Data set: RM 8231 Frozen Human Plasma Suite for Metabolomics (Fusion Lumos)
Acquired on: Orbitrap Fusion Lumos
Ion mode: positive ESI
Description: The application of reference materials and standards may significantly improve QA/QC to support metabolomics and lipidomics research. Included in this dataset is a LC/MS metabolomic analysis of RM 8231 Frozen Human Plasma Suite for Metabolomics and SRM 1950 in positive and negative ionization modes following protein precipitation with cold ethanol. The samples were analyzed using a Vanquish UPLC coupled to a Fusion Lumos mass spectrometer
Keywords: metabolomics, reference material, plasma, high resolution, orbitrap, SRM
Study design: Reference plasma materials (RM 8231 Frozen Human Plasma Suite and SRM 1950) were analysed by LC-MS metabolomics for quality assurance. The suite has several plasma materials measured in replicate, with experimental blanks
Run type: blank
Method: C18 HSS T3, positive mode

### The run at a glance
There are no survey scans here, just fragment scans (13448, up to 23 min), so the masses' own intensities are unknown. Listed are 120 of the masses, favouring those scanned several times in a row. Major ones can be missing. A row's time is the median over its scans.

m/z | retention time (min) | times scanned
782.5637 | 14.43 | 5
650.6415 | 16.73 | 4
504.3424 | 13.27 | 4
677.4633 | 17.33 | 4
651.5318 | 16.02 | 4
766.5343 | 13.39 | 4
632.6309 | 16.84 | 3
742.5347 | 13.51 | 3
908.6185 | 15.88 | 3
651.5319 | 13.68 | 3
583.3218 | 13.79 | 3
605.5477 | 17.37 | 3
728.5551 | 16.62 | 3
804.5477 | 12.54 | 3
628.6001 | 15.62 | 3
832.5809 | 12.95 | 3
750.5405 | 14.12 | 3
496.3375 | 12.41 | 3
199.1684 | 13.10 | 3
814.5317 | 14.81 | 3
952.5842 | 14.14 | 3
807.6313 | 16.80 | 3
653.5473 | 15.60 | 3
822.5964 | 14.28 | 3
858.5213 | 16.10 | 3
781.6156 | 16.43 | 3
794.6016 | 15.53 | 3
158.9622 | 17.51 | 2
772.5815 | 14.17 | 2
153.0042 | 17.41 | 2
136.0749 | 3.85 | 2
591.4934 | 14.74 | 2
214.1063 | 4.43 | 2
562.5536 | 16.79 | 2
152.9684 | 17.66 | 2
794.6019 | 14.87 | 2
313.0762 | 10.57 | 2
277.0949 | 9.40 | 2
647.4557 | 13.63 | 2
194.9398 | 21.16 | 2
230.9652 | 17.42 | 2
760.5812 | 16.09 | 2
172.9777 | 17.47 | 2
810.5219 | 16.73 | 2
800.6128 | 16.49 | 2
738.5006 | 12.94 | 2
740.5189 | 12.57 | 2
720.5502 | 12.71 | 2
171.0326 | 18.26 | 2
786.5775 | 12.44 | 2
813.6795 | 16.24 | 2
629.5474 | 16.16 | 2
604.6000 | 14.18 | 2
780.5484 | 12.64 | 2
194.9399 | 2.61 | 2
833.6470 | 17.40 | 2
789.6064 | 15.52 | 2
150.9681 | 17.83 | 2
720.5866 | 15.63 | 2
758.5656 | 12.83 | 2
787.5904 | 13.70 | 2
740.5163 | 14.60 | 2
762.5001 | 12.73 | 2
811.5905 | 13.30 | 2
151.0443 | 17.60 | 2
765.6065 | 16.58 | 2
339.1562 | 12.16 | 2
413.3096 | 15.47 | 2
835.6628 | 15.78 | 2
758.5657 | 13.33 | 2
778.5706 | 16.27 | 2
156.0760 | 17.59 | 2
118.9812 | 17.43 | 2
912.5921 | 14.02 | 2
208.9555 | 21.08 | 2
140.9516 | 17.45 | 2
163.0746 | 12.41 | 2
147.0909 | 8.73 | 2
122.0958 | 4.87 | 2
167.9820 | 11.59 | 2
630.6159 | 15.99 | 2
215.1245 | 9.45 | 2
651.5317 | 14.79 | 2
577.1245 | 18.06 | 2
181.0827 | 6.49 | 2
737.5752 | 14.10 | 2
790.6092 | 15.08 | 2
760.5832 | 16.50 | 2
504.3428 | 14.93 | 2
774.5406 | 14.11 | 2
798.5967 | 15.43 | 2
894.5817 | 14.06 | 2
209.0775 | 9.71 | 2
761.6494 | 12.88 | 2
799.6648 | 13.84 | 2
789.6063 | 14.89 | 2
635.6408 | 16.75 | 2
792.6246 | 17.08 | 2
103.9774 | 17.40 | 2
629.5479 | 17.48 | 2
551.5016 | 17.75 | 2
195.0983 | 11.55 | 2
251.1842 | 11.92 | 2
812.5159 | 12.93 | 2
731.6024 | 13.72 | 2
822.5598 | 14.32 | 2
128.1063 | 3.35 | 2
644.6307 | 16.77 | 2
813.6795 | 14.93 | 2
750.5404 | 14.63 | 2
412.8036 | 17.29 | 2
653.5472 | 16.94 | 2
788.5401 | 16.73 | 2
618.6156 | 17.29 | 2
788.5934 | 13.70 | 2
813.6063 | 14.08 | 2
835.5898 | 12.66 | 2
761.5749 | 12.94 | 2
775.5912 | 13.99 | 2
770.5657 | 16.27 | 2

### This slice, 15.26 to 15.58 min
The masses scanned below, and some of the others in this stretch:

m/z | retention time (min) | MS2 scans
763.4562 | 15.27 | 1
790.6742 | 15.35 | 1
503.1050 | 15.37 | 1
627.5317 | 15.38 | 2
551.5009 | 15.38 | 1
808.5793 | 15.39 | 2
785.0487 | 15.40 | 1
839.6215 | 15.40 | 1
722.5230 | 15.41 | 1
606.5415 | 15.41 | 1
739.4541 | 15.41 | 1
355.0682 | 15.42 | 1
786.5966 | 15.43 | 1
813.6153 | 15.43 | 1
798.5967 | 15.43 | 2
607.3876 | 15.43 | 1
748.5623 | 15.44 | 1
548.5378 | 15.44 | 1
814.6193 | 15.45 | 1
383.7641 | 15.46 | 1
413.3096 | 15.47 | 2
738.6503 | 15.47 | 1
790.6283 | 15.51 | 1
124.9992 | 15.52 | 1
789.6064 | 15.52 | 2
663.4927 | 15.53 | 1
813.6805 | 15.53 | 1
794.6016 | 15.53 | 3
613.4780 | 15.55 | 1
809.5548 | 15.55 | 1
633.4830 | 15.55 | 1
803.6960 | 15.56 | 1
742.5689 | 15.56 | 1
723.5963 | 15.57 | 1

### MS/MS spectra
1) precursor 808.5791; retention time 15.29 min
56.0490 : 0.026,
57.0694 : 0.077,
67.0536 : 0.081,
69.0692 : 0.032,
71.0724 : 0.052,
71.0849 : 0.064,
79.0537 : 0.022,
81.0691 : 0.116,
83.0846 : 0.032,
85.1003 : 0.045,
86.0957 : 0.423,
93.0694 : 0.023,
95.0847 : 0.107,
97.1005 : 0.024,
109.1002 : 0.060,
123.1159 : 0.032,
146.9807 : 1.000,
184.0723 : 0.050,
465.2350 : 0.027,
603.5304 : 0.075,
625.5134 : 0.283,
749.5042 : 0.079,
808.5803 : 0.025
C44H84NNaO8P+; most likely C44H84NO8P as [M+Na]+. No structure assigned. Confidence 0.74. Likely class: Glycerophospholipids.
Assigned peaks: m/z 57.0694 C4H9+; m/z 67.0536 C5H7+; m/z 71.0849 C5H11+; m/z 81.0691 C6H9+; m/z 85.1003 C6H13+; m/z 86.0957 C5H12N+; m/z 95.0847 C7H11+; m/z 109.1002 C8H13+; m/z 146.9807 C2H5NaO4P+; m/z 749.5042 C41H75NaO8P+ (loss of C3H9N); m/z 808.5803 precursor

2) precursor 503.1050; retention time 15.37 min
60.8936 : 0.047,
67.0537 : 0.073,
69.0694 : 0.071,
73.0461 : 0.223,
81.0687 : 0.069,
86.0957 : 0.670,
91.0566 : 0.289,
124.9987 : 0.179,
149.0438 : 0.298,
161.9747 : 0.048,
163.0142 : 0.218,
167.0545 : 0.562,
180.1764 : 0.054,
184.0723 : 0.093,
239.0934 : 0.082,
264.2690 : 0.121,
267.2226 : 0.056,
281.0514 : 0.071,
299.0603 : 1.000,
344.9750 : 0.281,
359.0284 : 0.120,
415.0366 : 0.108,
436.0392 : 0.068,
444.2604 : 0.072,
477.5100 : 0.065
Likely metal adduct ion. Confidence 0.77.

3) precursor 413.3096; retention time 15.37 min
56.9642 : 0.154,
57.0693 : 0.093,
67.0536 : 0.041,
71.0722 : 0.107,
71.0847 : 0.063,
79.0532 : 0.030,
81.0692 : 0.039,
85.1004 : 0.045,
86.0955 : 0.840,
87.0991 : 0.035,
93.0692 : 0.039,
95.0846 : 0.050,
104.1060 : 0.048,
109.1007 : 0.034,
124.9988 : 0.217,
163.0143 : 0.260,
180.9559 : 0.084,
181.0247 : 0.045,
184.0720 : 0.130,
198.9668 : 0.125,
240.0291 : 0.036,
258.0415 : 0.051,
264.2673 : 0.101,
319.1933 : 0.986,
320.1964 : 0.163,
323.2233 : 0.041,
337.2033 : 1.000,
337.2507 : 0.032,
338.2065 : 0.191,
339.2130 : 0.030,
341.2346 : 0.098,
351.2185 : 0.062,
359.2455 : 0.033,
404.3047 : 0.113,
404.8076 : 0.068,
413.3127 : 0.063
Fragments with one fitting formula: 95.0846 C7H11+, 86.0955 C5H12N+, 71.0847 C5H11+, 57.0693 C4H9+.

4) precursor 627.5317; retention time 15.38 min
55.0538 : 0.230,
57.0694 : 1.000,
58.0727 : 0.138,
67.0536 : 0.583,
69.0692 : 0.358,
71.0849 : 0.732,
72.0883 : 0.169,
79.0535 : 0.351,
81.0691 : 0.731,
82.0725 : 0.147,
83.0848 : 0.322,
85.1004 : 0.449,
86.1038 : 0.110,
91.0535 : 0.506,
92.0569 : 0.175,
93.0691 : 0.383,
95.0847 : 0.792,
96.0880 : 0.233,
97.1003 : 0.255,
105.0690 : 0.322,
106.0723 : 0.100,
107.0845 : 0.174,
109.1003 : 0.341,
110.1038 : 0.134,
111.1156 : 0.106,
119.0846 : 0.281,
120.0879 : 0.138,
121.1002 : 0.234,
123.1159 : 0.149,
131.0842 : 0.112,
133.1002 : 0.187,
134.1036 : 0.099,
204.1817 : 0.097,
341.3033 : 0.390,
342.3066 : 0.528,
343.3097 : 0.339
Tentative formulas, best first: C41H71O4+ 0.62. Top candidate: [M+H]+ of C41H70O4. If C41H71O4+: fragment formulas: 341.3033 C21H41O3+, 133.1002 C10H13+, 131.0842 C10H11+, 123.1159 C9H15+, 121.1002 C9H13+, 119.0846 C9H11+, 111.1156 C8H15+, 109.1003 C8H13+, 107.0845 C8H11+, 105.0690 C8H9+, 97.1003 C7H13+, 95.0847 C7H11+, 93.0691 C7H9+, 91.0535 C7H7+, 85.1004 C6H13+, 83.0848 C6H11+, 81.0691 C6H9+, 79.0535 C6H7+, 71.0849 C5H11+, 69.0692 C5H9+, 67.0536 C5H7+, 57.0694 C4H9+, 55.0538 C4H7+.

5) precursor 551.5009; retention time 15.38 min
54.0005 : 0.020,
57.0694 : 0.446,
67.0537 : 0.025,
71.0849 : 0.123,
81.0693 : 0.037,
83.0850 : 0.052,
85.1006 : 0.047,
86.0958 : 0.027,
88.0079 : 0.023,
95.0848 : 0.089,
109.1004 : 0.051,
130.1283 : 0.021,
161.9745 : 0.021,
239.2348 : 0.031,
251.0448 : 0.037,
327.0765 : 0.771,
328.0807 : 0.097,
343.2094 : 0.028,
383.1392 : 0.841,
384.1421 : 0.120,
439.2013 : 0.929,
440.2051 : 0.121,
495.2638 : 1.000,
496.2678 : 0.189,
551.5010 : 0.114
The ion is C35H67O4+. This scan alone may not settle the call. Much of the strong signal is not assigned to this ion.

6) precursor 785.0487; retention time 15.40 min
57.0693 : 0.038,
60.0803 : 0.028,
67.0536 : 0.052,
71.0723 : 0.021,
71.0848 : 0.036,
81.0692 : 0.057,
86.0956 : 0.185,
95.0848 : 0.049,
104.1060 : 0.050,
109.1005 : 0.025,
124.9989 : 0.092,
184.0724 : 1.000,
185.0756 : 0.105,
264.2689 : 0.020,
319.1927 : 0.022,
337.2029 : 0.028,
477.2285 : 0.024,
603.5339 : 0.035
Fragments with one fitting formula: 86.0956 C5H12N+, 81.0692 C6H9+, 67.0536 C5H7+.

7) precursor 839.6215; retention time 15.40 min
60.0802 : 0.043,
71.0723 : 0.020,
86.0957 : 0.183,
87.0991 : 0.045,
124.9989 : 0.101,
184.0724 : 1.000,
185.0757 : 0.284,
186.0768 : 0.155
Ion formula probably C45H89N2NaO8P+. Another ion of the same compound would help confirm this. Confidence 0.86.
Assigned peaks: m/z 60.0802 C3H10N+; m/z 86.0957 C5H12N+

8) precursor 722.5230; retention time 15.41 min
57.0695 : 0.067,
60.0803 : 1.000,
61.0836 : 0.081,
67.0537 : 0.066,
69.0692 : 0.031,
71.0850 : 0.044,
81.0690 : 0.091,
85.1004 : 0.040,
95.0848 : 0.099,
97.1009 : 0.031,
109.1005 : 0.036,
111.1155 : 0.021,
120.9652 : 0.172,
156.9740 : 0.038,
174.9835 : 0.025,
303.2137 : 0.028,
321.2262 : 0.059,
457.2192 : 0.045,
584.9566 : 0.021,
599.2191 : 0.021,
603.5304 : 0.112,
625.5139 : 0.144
Fragments with one fitting formula: 95.0848 C7H11+, 81.0690 C6H9+, 67.0537 C5H7+, 60.0803 C3H10N+, 57.0695 C4H9+.

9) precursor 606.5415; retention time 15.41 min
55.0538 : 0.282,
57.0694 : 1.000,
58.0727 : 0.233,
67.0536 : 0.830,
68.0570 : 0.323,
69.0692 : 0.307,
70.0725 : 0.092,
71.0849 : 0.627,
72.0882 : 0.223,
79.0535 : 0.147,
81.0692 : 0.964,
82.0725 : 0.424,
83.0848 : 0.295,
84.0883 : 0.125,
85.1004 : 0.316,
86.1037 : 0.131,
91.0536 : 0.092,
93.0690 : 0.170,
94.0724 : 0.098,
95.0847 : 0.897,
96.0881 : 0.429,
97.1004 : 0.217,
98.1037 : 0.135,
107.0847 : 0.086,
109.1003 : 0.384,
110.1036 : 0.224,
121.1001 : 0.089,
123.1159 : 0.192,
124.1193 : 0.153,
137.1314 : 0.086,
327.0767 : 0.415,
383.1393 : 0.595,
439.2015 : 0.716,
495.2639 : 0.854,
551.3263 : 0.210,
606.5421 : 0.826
Fragments with one fitting formula: 137.1314 C10H17+, 123.1159 C9H15+, 121.1001 C9H13+, 109.1003 C8H13+, 107.0847 C8H11+, 97.1004 C7H13+, 95.0847 C7H11+, 93.0690 C7H9+, 91.0536 C7H7+, 85.1004 C6H13+, 83.0848 C6H11+, 81.0692 C6H9+, 79.0535 C6H7+, 71.0849 C5H11+, 69.0692 C5H9+, 67.0536 C5H7+, 57.0694 C4H9+, 55.0538 C4H7+. Tentative formulas, best first: C38H72NO4+ 0.14.

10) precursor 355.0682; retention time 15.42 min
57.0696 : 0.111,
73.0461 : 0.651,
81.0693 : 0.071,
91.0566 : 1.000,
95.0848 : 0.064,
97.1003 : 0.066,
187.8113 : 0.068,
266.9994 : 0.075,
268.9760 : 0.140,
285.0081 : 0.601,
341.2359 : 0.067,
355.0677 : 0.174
Likely metal adduct ion. Confidence 0.97.

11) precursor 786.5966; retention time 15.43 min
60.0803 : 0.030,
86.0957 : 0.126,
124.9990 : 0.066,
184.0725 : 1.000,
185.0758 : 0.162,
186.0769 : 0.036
[M+H]+ of PC 36:2, C44H84NO8P (rule-based lipid annotation). Only the total of carbons and double bonds is known.
Assigned peaks: m/z 86.0957 C5H12N+; m/z 124.9990 C2H6O4P+; m/z 184.0725 C5H15NO4P+

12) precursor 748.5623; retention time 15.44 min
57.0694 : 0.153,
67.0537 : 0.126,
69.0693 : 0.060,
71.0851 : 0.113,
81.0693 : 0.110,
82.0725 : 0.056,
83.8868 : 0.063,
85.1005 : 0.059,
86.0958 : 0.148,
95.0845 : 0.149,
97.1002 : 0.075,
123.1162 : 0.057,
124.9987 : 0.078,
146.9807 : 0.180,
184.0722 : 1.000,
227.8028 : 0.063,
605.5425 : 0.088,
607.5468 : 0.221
Fragments with one fitting formula: 123.1162 C9H15+, 97.1002 C7H13+, 95.0845 C7H11+, 86.0958 C5H12N+, 85.1005 C6H13+, 81.0693 C6H9+, 71.0851 C5H11+, 69.0693 C5H9+, 67.0537 C5H7+, 57.0694 C4H9+.

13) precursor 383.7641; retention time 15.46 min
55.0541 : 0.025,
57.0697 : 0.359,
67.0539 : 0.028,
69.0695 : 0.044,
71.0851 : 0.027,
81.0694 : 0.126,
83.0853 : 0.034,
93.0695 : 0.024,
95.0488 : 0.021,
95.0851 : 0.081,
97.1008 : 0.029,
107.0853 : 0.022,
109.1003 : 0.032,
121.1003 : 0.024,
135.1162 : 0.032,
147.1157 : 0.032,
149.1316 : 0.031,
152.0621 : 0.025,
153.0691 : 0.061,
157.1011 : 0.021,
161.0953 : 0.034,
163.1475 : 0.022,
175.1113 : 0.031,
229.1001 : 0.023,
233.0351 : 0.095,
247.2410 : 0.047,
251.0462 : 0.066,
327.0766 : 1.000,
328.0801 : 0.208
Fragments with one fitting formula: 95.0851 C7H11+, 81.0694 C6H9+, 57.0697 C4H9+.

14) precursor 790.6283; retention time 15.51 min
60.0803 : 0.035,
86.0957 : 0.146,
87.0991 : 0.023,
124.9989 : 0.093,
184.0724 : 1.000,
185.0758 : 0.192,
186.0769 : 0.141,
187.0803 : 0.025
Level 3: PC 36:0 | C44H88NO8P | [M+H]+.
Assigned peaks: m/z 86.0957 C5H12N+; m/z 124.9989 C2H6O4P+; m/z 184.0724 C5H15NO4P+

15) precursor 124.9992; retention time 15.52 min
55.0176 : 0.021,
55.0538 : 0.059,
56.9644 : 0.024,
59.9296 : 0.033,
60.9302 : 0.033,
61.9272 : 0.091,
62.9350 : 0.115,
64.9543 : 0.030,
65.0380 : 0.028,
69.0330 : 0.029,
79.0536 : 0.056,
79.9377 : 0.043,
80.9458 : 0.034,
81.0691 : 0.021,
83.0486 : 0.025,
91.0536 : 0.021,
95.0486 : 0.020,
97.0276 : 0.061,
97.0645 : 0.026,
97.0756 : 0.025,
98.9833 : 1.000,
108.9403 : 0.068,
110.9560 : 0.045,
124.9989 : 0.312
The ion is C2H6O4P+. Possibly formed in the source. Confidence 0.93.
Assigned peaks: m/z 98.9833 H4O4P+ (loss of C2H2); m/z 124.9989 precursor

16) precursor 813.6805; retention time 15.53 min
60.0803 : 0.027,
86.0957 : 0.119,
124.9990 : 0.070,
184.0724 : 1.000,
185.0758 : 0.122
Lipid: SM 42:2;O2 (C47H93N2O6P, [M+H]+). Sum composition; the individual chains are not resolved.
Assigned peaks: m/z 86.0957 C5H12N+; m/z 124.9990 C2H6O4P+; m/z 184.0724 C5H15NO4P+

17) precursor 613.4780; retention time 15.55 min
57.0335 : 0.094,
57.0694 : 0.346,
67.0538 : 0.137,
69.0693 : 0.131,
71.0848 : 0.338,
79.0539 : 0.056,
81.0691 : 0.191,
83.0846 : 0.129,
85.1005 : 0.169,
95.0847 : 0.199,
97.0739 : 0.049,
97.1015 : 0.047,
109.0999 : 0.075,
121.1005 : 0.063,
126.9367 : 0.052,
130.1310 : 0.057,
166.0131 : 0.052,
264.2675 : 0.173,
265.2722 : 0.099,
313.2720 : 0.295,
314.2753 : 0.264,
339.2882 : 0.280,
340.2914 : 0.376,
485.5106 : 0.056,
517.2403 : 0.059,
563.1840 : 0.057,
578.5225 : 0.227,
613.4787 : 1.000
Fragments with one fitting formula: 121.1005 C9H13+, 109.0999 C8H13+, 95.0847 C7H11+, 85.1005 C6H13+, 83.0846 C6H11+, 81.0691 C6H9+, 79.0539 C6H7+, 71.0848 C5H11+, 69.0693 C5H9+, 67.0538 C5H7+, 57.0694 C4H9+, 57.0335 C3H5O+.

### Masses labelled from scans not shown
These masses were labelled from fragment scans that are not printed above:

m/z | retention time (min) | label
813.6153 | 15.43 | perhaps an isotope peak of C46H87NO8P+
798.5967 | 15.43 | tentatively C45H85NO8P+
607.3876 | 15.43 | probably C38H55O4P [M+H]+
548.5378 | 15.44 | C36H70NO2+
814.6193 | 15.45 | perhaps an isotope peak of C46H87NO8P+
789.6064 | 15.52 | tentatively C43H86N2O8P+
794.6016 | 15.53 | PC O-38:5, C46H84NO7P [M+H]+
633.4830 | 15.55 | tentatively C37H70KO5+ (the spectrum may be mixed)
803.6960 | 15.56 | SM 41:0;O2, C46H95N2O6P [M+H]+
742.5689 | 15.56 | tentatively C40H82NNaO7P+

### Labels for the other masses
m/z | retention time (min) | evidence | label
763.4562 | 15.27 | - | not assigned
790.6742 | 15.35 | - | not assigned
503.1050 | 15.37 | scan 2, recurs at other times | probably a metal adduct ion (perhaps background, or a peak's tail)
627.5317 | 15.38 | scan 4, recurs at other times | not assigned (perhaps background, or a peak's tail)
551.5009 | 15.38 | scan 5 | probably C35H67O4+ (the spectrum may be mixed)
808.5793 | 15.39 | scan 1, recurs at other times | probably C44H84NO8P [M+Na]+ (perhaps background, or a peak's tail)
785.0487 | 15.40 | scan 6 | not assigned
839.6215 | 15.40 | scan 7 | tentatively C45H89N2NaO8P+
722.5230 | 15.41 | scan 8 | not assigned
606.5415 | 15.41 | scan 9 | not assigned
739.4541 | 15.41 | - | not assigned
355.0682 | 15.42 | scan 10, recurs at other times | probably a metal adduct ion (perhaps background, or a peak's tail)
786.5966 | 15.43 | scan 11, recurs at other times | PC 36:2, C44H84NO8P [M+H]+ (perhaps background, or a peak's tail)
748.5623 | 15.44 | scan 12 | not assigned
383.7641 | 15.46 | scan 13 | not assigned
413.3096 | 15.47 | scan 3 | not assigned
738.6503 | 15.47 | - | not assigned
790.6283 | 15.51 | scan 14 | PC 36:0, C44H88NO8P [M+H]+
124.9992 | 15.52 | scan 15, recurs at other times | probably C2H6O4P+ (perhaps background, or a peak's tail)
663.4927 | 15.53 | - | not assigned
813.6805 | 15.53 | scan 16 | SM 42:2;O2, C47H93N2O6P [M+H]+
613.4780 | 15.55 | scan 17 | not assigned
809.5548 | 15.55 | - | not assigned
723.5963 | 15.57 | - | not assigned